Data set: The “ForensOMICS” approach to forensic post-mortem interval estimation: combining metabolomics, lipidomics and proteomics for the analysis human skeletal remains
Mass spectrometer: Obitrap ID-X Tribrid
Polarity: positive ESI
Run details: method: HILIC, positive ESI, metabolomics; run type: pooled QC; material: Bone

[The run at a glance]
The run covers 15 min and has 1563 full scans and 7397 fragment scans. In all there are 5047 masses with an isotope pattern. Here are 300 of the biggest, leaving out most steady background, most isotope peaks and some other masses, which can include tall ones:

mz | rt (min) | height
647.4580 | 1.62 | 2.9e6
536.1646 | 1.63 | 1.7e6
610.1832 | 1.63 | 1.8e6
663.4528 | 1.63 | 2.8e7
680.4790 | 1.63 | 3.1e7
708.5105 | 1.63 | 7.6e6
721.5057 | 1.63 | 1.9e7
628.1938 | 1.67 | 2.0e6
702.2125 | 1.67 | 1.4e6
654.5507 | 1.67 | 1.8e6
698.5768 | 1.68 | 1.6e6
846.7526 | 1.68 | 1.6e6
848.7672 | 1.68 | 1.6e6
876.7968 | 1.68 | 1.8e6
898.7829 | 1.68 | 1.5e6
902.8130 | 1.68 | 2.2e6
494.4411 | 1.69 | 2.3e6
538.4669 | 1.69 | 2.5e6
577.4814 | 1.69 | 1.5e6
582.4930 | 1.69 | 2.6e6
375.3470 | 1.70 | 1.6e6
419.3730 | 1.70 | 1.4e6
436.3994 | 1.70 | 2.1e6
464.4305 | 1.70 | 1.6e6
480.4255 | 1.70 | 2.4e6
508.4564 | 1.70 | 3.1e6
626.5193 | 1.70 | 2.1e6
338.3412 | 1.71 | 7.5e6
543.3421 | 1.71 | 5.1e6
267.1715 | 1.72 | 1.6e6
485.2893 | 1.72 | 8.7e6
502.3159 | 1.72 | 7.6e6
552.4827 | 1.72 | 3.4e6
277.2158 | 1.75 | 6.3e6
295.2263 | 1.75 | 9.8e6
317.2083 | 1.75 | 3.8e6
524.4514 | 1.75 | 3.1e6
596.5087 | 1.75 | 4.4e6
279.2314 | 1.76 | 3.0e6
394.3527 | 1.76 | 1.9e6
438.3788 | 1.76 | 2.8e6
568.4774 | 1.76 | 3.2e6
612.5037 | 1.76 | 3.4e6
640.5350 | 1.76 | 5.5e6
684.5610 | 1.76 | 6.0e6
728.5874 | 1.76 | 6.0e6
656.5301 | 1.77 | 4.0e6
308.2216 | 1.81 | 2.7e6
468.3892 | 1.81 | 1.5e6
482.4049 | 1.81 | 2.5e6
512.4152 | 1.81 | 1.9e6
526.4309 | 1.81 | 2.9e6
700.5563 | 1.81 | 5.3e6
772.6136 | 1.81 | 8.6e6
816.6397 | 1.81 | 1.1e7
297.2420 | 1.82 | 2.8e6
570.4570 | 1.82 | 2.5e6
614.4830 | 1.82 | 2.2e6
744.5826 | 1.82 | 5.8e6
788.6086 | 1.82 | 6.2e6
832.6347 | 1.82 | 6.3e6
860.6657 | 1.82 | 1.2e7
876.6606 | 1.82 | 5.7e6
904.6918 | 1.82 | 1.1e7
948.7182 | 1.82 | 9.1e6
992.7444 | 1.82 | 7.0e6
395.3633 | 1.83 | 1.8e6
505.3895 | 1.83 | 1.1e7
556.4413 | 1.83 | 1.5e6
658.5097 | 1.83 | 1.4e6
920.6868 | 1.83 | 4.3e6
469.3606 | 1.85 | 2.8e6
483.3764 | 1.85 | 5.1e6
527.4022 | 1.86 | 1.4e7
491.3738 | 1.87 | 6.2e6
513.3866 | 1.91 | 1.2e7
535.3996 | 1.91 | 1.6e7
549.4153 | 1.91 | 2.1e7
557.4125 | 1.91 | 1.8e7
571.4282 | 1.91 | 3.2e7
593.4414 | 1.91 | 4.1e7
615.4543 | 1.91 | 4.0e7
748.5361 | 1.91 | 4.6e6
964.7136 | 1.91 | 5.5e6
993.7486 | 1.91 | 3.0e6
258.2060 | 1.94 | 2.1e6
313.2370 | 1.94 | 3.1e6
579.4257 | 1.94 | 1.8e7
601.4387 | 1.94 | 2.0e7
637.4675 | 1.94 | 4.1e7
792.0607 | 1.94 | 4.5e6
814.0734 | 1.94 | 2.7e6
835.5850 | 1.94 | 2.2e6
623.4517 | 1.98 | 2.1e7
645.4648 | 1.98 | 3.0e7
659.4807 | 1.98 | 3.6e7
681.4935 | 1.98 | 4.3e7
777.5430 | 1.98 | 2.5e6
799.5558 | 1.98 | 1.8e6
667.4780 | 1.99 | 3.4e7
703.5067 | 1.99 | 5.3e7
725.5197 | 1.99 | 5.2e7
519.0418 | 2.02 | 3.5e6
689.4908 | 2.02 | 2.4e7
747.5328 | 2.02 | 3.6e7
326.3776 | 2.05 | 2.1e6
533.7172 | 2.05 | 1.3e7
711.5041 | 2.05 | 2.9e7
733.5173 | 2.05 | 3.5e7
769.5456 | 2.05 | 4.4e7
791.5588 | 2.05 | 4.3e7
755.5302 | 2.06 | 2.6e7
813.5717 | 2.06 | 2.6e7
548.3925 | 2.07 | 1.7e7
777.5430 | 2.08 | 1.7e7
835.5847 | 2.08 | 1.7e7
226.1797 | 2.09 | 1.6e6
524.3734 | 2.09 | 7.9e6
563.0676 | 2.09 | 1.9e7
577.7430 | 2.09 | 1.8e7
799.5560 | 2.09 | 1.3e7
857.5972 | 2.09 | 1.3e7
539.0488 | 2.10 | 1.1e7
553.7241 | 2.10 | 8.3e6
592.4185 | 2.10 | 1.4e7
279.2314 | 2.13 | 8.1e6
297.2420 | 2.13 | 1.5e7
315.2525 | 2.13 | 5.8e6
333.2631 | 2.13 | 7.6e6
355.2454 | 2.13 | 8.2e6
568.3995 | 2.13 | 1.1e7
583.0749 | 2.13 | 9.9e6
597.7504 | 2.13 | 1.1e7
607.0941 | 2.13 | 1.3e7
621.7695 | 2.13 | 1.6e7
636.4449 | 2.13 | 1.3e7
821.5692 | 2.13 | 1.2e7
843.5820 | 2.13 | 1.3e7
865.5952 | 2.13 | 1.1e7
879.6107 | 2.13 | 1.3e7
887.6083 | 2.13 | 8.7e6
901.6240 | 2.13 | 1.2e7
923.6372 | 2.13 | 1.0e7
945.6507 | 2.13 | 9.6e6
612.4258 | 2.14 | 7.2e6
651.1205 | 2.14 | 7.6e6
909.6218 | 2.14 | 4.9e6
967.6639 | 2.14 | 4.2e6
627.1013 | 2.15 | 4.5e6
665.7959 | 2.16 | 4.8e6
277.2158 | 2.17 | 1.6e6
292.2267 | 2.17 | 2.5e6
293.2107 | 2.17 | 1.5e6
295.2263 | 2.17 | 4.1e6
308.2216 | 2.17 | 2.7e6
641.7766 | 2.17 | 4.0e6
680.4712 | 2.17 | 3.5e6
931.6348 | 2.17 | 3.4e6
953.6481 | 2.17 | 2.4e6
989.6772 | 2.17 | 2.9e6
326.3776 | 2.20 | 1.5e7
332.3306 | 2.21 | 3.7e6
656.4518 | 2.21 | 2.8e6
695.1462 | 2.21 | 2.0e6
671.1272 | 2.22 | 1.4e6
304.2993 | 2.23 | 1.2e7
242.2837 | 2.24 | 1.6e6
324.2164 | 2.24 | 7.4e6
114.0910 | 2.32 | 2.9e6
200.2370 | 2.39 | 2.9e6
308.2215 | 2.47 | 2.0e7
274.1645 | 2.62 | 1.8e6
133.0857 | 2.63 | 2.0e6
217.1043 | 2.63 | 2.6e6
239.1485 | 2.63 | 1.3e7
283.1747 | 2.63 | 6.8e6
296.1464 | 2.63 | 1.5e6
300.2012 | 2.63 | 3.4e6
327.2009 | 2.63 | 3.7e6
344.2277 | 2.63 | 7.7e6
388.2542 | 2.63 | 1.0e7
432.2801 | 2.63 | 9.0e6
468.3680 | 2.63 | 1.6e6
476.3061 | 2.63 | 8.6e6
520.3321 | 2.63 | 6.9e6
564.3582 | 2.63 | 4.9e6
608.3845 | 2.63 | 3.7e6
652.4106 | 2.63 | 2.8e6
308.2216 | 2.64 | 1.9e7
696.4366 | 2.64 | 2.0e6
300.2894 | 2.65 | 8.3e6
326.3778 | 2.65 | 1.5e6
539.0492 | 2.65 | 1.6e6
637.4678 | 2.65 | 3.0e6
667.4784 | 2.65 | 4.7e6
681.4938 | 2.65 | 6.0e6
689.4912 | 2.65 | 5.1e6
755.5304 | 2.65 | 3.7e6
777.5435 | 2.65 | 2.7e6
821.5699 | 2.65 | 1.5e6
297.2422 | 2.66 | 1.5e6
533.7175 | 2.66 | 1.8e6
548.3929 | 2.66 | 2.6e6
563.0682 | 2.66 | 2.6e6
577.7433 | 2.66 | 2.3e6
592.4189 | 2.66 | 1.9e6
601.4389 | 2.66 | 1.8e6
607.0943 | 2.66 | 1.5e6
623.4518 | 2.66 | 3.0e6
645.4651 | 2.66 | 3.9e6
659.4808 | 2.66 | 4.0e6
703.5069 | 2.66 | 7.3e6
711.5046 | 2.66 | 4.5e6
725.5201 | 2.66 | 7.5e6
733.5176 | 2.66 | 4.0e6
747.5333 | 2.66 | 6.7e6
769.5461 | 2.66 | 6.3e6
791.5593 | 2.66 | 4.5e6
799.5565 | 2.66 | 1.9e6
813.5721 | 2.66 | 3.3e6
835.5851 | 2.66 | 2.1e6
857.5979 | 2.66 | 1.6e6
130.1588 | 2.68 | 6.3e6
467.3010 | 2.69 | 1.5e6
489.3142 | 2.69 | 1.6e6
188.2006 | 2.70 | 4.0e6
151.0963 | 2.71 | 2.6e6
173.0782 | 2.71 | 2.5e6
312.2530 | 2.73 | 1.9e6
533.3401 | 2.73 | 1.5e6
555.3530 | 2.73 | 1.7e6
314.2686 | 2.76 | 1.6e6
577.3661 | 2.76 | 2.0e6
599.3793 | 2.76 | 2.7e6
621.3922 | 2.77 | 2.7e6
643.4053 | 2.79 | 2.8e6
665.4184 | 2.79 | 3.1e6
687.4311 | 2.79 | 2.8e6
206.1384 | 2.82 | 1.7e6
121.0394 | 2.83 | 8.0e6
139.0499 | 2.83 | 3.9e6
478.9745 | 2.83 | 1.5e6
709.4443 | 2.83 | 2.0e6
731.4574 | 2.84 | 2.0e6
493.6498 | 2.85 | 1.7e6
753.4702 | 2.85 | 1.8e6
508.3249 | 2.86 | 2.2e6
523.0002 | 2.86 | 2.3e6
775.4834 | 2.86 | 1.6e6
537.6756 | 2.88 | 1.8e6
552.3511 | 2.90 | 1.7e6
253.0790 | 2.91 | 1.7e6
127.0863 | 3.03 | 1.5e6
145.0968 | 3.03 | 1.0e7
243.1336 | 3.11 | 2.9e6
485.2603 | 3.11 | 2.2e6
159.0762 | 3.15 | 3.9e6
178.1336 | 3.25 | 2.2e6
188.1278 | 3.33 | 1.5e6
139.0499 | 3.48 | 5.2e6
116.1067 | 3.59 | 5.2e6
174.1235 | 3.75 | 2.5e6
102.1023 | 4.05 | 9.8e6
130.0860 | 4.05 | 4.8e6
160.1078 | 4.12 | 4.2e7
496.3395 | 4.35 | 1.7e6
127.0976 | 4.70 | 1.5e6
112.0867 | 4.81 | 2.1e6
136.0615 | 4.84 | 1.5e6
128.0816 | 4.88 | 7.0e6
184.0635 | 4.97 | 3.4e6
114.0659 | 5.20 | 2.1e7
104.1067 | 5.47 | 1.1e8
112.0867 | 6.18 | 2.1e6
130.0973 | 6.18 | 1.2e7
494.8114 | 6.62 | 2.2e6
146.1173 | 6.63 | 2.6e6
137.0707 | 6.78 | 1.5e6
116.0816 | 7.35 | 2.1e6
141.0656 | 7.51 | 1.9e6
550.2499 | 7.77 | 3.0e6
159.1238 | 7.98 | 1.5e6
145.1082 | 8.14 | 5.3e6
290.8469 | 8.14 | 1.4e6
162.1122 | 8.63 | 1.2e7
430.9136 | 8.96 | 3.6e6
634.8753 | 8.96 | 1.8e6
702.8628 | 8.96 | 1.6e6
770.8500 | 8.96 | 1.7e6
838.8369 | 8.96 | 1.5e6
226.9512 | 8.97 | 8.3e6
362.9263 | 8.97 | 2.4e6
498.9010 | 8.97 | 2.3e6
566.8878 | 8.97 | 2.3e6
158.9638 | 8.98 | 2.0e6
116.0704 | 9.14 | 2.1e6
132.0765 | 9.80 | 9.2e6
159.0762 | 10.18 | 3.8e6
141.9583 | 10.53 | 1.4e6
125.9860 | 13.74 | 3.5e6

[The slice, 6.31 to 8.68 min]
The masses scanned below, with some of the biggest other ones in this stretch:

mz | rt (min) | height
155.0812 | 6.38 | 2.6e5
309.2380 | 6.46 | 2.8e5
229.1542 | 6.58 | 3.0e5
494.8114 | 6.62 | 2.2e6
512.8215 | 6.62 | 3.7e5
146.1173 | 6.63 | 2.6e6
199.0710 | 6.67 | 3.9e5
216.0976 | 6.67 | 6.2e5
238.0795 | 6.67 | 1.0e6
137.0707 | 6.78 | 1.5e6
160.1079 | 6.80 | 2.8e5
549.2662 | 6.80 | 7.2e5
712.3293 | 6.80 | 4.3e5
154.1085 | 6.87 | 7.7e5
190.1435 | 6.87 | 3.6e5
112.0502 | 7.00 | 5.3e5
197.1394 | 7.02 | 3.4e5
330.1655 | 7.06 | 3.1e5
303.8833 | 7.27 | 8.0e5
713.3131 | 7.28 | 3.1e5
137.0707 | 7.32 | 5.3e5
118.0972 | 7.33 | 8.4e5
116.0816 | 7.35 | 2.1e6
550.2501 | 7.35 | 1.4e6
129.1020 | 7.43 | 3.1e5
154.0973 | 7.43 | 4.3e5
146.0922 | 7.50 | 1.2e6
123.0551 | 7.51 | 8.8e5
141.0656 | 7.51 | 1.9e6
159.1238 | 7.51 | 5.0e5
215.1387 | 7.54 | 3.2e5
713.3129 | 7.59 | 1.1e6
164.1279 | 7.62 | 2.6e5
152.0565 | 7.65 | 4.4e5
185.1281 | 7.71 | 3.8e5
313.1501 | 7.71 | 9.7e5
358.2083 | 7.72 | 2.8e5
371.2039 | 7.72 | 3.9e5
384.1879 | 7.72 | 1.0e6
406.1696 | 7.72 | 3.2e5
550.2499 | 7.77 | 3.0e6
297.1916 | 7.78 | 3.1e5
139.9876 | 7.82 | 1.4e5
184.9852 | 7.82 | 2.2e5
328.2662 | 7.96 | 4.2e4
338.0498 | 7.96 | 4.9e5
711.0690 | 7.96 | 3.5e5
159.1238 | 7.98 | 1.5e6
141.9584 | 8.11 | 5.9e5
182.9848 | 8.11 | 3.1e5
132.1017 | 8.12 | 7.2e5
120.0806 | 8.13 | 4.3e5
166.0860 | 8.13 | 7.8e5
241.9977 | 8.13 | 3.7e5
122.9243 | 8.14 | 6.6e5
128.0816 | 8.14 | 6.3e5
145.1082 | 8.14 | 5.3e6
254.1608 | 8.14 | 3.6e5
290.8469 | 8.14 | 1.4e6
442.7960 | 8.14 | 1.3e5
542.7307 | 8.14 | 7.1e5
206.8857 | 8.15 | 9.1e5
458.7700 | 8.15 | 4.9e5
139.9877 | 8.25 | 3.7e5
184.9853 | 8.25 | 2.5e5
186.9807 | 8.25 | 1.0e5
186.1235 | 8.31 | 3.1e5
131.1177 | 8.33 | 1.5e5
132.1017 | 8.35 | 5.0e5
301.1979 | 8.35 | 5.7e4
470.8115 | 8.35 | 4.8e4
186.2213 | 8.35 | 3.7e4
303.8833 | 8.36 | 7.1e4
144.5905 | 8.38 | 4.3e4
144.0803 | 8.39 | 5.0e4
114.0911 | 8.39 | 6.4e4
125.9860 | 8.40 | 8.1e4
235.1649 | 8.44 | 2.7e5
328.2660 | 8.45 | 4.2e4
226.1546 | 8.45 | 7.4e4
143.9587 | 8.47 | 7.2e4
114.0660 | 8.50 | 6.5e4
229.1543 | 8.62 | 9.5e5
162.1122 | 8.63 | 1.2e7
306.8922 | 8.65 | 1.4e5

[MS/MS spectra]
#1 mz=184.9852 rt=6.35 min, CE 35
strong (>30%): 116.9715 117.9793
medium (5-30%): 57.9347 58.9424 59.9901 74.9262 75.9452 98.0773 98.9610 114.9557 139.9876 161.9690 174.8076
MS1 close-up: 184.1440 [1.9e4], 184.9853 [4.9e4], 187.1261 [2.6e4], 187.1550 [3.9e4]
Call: Likely inorganic or metal-containing ion. Estimated probability 0.80.

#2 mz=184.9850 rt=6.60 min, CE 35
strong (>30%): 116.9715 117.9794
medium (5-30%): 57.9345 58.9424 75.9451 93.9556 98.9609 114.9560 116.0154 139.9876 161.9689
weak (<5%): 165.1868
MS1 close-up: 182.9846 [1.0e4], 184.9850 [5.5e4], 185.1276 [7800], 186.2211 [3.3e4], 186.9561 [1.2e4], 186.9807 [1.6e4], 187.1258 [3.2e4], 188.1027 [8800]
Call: Likely inorganic or metal-containing ion. Estimated probability 0.80.

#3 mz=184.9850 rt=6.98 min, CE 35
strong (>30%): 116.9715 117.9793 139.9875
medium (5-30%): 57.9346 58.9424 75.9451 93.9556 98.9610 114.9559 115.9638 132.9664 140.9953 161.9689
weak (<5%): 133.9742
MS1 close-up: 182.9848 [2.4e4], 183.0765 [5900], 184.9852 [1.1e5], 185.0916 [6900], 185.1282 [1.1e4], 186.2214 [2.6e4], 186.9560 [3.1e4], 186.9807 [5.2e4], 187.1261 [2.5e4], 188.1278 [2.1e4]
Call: Likely inorganic or metal-containing ion. Estimated probability 0.80.

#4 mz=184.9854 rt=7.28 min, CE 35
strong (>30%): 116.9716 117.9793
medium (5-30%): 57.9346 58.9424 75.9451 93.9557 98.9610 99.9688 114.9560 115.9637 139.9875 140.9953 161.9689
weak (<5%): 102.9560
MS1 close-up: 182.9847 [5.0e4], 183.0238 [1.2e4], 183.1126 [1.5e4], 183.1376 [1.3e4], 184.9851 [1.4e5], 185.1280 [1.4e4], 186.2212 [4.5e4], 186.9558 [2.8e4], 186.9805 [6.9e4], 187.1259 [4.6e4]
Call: Likely inorganic or metal-containing ion. Estimated probability 0.80.

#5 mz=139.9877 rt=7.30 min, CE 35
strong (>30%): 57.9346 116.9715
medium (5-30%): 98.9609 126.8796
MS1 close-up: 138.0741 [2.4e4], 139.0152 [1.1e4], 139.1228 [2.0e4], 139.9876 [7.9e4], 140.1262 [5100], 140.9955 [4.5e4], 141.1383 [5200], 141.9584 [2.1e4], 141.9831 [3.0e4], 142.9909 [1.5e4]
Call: Likely inorganic or metal-containing ion. Estimated probability 0.80.

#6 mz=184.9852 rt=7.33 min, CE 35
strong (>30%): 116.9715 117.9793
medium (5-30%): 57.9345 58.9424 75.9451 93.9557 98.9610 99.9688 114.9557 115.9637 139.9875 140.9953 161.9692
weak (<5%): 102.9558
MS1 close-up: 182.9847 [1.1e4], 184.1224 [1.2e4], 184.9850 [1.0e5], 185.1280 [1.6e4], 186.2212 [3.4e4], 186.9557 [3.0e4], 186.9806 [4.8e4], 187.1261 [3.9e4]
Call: Likely inorganic or metal-containing ion. Estimated probability 0.80.

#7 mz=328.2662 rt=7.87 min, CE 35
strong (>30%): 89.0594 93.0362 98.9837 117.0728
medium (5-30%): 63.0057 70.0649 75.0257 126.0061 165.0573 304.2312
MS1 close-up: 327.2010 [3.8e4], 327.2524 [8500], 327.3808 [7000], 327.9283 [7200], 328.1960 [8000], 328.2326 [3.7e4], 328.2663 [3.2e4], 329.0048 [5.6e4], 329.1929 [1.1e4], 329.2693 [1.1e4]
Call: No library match. No confident formula. The spectrum may be mixed.

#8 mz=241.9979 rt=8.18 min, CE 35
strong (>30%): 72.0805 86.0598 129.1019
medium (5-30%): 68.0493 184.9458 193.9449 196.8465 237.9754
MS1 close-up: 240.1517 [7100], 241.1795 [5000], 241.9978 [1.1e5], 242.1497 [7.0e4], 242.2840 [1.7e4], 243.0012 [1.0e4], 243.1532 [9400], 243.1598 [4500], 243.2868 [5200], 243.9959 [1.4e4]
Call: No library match. No confident formula.

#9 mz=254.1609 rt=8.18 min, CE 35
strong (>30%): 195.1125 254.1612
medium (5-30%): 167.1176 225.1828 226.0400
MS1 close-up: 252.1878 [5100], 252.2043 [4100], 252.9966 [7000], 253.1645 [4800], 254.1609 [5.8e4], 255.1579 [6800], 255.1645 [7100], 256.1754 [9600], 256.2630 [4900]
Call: C11H20N5O2+; most likely C11H19N5O2 as [M+H]+. No structure assigned. Estimated probability 0.92. Likely class: Carboxylic acids and derivatives. A better scan would help confirm this.
Fragment ions: 167.1176 C9H15N2O+ (C2H5N3O lost); 195.1125 C10H15N2O2+ (CH5N3 lost); 254.1612 precursor
Chance of each structure for C11H19N5O2 [M+H]+: Verpacamide A, NC(N)=NCCCC1NC(=O)C2CCCN2C1=O: 0.43; not listed: 0.57

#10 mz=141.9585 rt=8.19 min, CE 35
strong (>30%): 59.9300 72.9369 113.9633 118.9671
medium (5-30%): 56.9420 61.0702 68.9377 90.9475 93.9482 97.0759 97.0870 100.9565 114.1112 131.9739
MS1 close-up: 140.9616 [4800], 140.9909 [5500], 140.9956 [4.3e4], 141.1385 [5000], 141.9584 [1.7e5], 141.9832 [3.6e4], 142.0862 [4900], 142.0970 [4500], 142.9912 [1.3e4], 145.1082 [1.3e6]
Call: Likely inorganic or metal-containing ion. Estimated probability 0.80.

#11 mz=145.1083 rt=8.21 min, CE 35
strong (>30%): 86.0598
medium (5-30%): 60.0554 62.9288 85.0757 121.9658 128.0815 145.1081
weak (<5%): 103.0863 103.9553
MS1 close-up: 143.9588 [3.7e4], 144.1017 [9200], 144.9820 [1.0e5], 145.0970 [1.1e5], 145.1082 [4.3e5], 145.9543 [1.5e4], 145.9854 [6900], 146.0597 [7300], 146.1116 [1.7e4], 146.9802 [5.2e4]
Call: [M+H]+ of C5H12N4O, probably 4-guanidinobutanamide, NC(=O)CCCN=C(N)N. Estimated probability 0.79.
Fragment ions: 85.0757 C4H9N2+ (CH4N2O lost); 86.0598 C4H8NO+ from *CCCC(N)=O; 128.0815 C5H10N3O+ (NH3 lost); 145.1081 precursor
Chance of each structure for C5H12N4O [M+H]+: 4-guanidinobutanamide, NC(=O)CCCN=C(N)N: 0.79; not listed: 0.21

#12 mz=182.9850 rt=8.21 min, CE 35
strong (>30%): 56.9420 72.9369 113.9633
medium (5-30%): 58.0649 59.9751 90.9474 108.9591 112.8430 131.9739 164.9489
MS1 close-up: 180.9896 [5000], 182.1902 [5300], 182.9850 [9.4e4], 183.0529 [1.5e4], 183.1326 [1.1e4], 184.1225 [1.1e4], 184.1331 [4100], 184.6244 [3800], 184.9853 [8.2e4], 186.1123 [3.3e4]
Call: Likely inorganic or metal-containing ion. Estimated probability 0.80.

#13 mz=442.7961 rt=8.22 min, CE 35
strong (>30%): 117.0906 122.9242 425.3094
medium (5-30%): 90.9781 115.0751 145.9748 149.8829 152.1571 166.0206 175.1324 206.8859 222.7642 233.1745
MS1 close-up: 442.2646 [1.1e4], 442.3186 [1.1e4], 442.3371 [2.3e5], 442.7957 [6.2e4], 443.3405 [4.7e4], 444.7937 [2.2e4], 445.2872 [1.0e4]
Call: Likely inorganic or metal-containing ion. A better scan would help confirm this. Estimated probability 0.76. The spectrum may be mixed.

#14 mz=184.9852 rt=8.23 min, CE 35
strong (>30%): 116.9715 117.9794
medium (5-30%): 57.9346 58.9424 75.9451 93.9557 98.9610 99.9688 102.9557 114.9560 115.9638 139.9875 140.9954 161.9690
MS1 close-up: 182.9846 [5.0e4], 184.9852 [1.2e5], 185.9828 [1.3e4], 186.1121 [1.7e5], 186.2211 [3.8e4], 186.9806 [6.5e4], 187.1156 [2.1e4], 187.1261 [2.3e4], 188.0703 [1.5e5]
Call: Likely inorganic or metal-containing ion. Estimated probability 0.80.

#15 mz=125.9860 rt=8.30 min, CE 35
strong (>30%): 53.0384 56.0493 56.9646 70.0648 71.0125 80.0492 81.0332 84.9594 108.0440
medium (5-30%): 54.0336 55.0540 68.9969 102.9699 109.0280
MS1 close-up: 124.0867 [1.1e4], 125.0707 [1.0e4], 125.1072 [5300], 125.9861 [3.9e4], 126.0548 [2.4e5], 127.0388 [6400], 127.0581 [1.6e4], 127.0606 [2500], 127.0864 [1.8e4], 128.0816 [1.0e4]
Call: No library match. No confident formula. The spectrum may be mixed.

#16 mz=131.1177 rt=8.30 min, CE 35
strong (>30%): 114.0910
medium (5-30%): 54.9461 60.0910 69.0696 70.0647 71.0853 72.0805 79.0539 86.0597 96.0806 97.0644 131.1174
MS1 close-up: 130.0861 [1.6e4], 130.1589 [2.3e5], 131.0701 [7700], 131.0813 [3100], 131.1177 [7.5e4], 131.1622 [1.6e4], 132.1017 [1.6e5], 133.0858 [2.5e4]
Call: [M+H]+ of C6H14N2O; best candidate, uncertain: epsilon-aminocaproamide, NCCCCCC(N)=O. Estimated probability 0.55.
Fragment ions: 69.0696 C5H9+ (CH6N2O lost); 70.0647 C4H8N+ (C2H7NO lost); 71.0853 C5H11+ (CH4N2O lost); 72.0805 C4H10N+ (C2H5NO lost); 86.0597 C4H8NO+ (C2H7N lost); 96.0806 C6H10N+ (H2O + NH3 lost); 114.0910 C6H12NO+ (NH3 lost); 131.1174 precursor
Chance of each structure for C6H14N2O [M+H]+: epsilon-aminocaproamide, NCCCCCC(N)=O: 0.55; not listed: 0.45

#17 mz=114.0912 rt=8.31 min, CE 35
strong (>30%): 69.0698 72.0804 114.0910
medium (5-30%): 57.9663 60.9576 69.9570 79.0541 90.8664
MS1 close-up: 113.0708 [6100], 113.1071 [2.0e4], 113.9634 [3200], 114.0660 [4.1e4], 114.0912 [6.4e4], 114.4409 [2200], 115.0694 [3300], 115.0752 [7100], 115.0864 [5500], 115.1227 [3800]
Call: C6H12NO+; most likely C6H11NO as [M+H]+. No structure assigned. Estimated probability 0.74.
Fragment ions: 69.0698 C5H9+ (CH3NO lost); 72.0804 C4H10N+ (C2H2O lost); 79.0541 C6H7+ (H2O + NH3 lost); 114.0910 precursor
Chance of each structure for C6H11NO [M+H]+: Caprolactam, OC1=NCCCCC1: 0.26; 2-methylcyclobutane-1-carboxamide, CC1CCC1C(N)=O: 0.03; not listed: 0.71

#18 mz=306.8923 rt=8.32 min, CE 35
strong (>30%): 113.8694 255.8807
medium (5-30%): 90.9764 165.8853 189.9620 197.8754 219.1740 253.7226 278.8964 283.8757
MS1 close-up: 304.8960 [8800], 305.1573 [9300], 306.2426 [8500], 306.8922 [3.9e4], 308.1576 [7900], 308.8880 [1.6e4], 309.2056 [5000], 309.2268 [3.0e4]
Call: Likely inorganic or metal-containing ion. Estimated probability 0.80.

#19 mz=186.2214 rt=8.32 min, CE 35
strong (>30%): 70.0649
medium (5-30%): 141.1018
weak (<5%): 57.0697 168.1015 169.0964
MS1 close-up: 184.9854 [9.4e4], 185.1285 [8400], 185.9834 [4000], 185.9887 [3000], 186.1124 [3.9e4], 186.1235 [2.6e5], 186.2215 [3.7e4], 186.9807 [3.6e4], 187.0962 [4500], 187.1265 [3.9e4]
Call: The ion is C12H28N+. The spectrum may be mixed.

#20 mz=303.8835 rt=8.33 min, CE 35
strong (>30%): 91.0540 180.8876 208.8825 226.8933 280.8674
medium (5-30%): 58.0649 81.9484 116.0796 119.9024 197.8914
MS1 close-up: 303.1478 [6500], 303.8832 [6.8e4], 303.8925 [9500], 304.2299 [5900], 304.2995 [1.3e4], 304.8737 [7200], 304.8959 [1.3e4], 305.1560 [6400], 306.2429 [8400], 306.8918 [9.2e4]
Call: Likely inorganic or metal-containing ion. Estimated probability 0.80.

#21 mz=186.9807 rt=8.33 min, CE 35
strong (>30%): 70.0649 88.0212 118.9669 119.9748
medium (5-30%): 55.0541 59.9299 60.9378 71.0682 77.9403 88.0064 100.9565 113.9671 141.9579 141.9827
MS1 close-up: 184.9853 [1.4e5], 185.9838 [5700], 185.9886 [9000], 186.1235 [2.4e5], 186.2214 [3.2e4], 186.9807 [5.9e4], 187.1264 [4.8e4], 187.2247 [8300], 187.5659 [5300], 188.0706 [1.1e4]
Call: Likely inorganic or metal-containing ion. Estimated probability 0.80. The spectrum may be mixed.

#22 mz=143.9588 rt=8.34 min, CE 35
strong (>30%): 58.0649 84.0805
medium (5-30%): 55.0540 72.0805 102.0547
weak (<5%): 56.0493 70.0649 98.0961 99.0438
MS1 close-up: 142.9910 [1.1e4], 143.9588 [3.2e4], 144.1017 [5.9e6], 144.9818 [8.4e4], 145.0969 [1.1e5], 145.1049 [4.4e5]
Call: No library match. No confident formula. The spectrum may be mixed.

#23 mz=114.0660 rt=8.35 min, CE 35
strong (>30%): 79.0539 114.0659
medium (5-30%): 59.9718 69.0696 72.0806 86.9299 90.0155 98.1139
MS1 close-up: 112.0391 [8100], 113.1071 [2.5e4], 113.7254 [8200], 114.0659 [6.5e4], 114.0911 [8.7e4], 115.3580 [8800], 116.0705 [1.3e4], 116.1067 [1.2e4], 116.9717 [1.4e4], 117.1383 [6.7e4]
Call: Tentative composition C4H8N3O+. A better scan would help confirm this. The spectrum may be mixed.

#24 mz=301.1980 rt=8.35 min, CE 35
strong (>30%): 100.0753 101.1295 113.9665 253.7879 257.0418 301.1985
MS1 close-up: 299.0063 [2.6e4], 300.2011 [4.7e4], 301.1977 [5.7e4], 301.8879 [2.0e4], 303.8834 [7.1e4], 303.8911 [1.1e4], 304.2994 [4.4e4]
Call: The ion is C12H25N6O3+. A better scan would help confirm this. Some main peaks are unassigned, so the spectrum may be mixed.

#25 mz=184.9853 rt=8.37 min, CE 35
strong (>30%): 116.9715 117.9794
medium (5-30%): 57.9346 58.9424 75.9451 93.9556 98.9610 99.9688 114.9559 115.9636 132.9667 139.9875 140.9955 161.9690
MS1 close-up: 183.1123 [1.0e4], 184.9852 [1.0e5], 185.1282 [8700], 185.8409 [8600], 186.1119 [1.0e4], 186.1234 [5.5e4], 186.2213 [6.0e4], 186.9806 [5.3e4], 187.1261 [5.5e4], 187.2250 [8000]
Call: Likely inorganic or metal-containing ion. Estimated probability 0.80.

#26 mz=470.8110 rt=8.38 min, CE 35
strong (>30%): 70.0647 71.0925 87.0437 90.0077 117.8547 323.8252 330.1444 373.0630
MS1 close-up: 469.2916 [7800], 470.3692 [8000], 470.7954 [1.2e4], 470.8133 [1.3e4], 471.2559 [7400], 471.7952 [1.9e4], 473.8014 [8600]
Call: Likely inorganic or metal-containing ion. A better scan would help confirm this. Estimated probability 0.78. The spectrum may be mixed.

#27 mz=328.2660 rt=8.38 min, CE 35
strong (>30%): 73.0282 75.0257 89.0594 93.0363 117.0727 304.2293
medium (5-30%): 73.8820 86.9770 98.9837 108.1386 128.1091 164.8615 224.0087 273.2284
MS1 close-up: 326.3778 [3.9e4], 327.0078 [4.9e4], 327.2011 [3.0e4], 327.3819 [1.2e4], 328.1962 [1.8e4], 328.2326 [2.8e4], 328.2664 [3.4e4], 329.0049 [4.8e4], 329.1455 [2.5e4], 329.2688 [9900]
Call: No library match. No confident formula. The spectrum may be mixed.

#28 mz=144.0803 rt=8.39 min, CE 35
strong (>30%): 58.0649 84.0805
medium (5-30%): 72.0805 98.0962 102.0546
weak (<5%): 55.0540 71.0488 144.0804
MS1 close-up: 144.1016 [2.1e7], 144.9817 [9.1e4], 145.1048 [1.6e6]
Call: Tentative composition C10H10N+. The spectrum may be mixed.

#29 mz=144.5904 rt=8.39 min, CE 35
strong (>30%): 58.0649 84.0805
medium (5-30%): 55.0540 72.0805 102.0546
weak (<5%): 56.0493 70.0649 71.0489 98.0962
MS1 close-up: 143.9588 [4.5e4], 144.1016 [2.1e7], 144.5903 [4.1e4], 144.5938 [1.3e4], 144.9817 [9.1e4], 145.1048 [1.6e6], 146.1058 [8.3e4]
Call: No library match. No confident formula. The spectrum may be mixed.

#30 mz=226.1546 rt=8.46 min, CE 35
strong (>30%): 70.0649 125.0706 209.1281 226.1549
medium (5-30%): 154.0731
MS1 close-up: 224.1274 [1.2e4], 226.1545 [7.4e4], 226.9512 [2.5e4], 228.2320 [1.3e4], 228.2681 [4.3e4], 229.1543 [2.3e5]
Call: C11H20N3O2+; most likely C11H19N3O2 as [M+H]+. No structure assigned. Estimated probability 0.81. Likely class: Carboxylic acids and derivatives.
Fragment ions: 70.0649 C4H8N+ (C7H12N2O2 lost); 125.0706 C6H9N2O+ (C5H11NO lost); 154.0731 C7H10N2O2+•; 209.1281 C11H17N2O2+ (NH3 lost); 226.1549 precursor

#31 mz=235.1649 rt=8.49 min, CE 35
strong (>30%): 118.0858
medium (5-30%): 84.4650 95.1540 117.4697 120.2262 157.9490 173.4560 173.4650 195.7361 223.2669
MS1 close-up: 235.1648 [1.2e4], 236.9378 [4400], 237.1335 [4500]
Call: Tentative composition C10H23N2O4+. Some main peaks are unassigned, so the spectrum may be mixed.

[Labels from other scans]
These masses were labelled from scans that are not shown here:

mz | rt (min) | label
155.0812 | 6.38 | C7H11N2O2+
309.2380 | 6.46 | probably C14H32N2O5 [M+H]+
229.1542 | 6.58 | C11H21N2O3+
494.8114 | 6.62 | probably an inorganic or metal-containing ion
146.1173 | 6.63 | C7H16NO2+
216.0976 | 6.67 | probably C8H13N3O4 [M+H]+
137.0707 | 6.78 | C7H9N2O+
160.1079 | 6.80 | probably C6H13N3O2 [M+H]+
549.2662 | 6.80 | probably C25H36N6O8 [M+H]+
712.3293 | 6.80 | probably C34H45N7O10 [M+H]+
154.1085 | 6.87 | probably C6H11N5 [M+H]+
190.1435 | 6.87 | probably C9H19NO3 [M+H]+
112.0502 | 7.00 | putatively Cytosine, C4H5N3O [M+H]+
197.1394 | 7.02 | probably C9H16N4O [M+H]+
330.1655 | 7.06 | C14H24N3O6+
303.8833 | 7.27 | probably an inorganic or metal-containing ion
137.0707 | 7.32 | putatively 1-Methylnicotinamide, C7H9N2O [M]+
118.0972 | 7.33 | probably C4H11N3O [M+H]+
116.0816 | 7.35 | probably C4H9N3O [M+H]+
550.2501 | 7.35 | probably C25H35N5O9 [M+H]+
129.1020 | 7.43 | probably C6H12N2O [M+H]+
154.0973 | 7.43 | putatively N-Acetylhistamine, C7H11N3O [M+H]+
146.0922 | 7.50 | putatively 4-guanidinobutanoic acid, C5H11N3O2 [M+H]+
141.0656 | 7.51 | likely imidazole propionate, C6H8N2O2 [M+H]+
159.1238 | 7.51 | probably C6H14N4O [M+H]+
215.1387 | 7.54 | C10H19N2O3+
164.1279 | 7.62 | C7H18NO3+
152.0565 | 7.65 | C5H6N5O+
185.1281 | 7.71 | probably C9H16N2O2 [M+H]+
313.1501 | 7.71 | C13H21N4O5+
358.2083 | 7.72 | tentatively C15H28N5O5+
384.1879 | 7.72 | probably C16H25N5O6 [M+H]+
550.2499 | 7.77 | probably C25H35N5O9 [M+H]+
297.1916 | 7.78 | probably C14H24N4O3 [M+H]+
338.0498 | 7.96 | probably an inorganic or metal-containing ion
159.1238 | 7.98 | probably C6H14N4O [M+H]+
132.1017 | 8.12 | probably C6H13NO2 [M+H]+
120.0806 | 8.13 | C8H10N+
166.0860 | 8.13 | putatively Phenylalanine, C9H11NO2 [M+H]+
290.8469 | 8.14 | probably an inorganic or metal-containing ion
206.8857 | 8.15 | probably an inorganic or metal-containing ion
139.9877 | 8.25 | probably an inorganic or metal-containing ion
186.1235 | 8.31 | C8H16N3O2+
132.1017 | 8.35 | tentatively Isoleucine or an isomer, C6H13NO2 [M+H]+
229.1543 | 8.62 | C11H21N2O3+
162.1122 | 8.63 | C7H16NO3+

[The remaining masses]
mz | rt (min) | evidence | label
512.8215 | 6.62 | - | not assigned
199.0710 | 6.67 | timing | probably [M+H-NH3]+ of the molecule that gives 216.0976 (C8H13N3O4)
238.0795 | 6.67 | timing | probably [M+Na]+ of the molecule that gives 216.0976 (C8H13N3O4)
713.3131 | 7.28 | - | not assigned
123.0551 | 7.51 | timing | probably [M+H-H2O]+ of the molecule that gives 141.0656 (likely imidazole propionate)
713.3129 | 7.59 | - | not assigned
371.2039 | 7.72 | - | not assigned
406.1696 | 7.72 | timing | probably [M+Na]+ of the molecule that gives 384.1879 (C16H25N5O6)
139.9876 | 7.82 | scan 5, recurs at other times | probably an inorganic or metal-containing ion (perhaps background, or a peak's tail)
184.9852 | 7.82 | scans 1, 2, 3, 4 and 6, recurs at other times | probably an inorganic or metal-containing ion (perhaps background, or a peak's tail)
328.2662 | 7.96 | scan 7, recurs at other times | not assigned (perhaps background, or a peak's tail)
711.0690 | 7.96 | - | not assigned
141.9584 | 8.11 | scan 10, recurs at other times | probably an inorganic or metal-containing ion (perhaps background, or a peak's tail)
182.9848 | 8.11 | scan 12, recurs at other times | probably an inorganic or metal-containing ion (perhaps background, or a peak's tail)
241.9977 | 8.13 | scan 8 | not assigned
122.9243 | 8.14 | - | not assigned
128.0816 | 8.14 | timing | probably [M+H-NH3]+ of the molecule that gives 145.1082 (likely 4-guanidinobutanamide)
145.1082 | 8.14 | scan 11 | likely 4-guanidinobutanamide, C5H12N4O [M+H]+
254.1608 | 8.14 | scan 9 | probably C11H19N5O2 [M+H]+
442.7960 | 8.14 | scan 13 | probably an inorganic or metal-containing ion
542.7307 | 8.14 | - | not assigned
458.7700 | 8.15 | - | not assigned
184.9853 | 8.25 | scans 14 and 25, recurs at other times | probably an inorganic or metal-containing ion (perhaps background, or a peak's tail)
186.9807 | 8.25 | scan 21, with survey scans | probably an isotope peak of 184.9853
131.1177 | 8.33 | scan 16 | tentatively epsilon-aminocaproamide, C6H14N2O [M+H]+
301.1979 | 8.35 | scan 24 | probably C12H25N6O3+ (the spectrum may be mixed)
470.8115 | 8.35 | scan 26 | probably an inorganic or metal-containing ion
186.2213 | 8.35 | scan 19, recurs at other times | probably C12H28N+ (the spectrum may be mixed) (perhaps background, or a peak's tail)
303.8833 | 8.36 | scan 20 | probably an inorganic or metal-containing ion
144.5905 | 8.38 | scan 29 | not assigned
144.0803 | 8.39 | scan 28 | tentatively C10H10N+ (the spectrum may be mixed)
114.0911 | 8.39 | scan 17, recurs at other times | probably C6H11NO [M+H]+ (perhaps background, or a peak's tail)
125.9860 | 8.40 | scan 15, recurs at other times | not assigned (perhaps background, or a peak's tail)
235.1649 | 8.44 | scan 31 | tentatively C10H23N2O4+ (the spectrum may be mixed)
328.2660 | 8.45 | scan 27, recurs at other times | not assigned (perhaps background, or a peak's tail)
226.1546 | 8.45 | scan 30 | probably C11H19N3O2 [M+H]+
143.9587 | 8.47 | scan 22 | not assigned
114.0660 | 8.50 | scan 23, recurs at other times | tentatively C4H8N3O+ (the spectrum may be mixed) (perhaps background, or a peak's tail)
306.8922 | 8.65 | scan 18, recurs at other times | probably an inorganic or metal-containing ion (perhaps background, or a peak's tail)

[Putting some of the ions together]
- At 6.67 min, 3 masses probably come from one molecule, C8H13N3O4: 216.0976 [M+H]+, 238.0795 [M+Na]+ and 199.0710 [M+H-NH3]+.
- At 7.51 min, 2 masses probably come from one molecule, likely imidazole propionate (C6H8N2O2): 141.0656 [M+H]+ and 123.0551 [M+H-H2O]+.
- At 7.72 min, 2 masses probably come from one molecule, C16H25N5O6: 384.1879 [M+H]+ and 406.1696 [M+Na]+.
- At 8.14 min, 2 masses probably come from one molecule, likely 4-guanidinobutanamide (C5H12N4O): 145.1082 [M+H]+ and 128.0816 [M+H-NH3]+.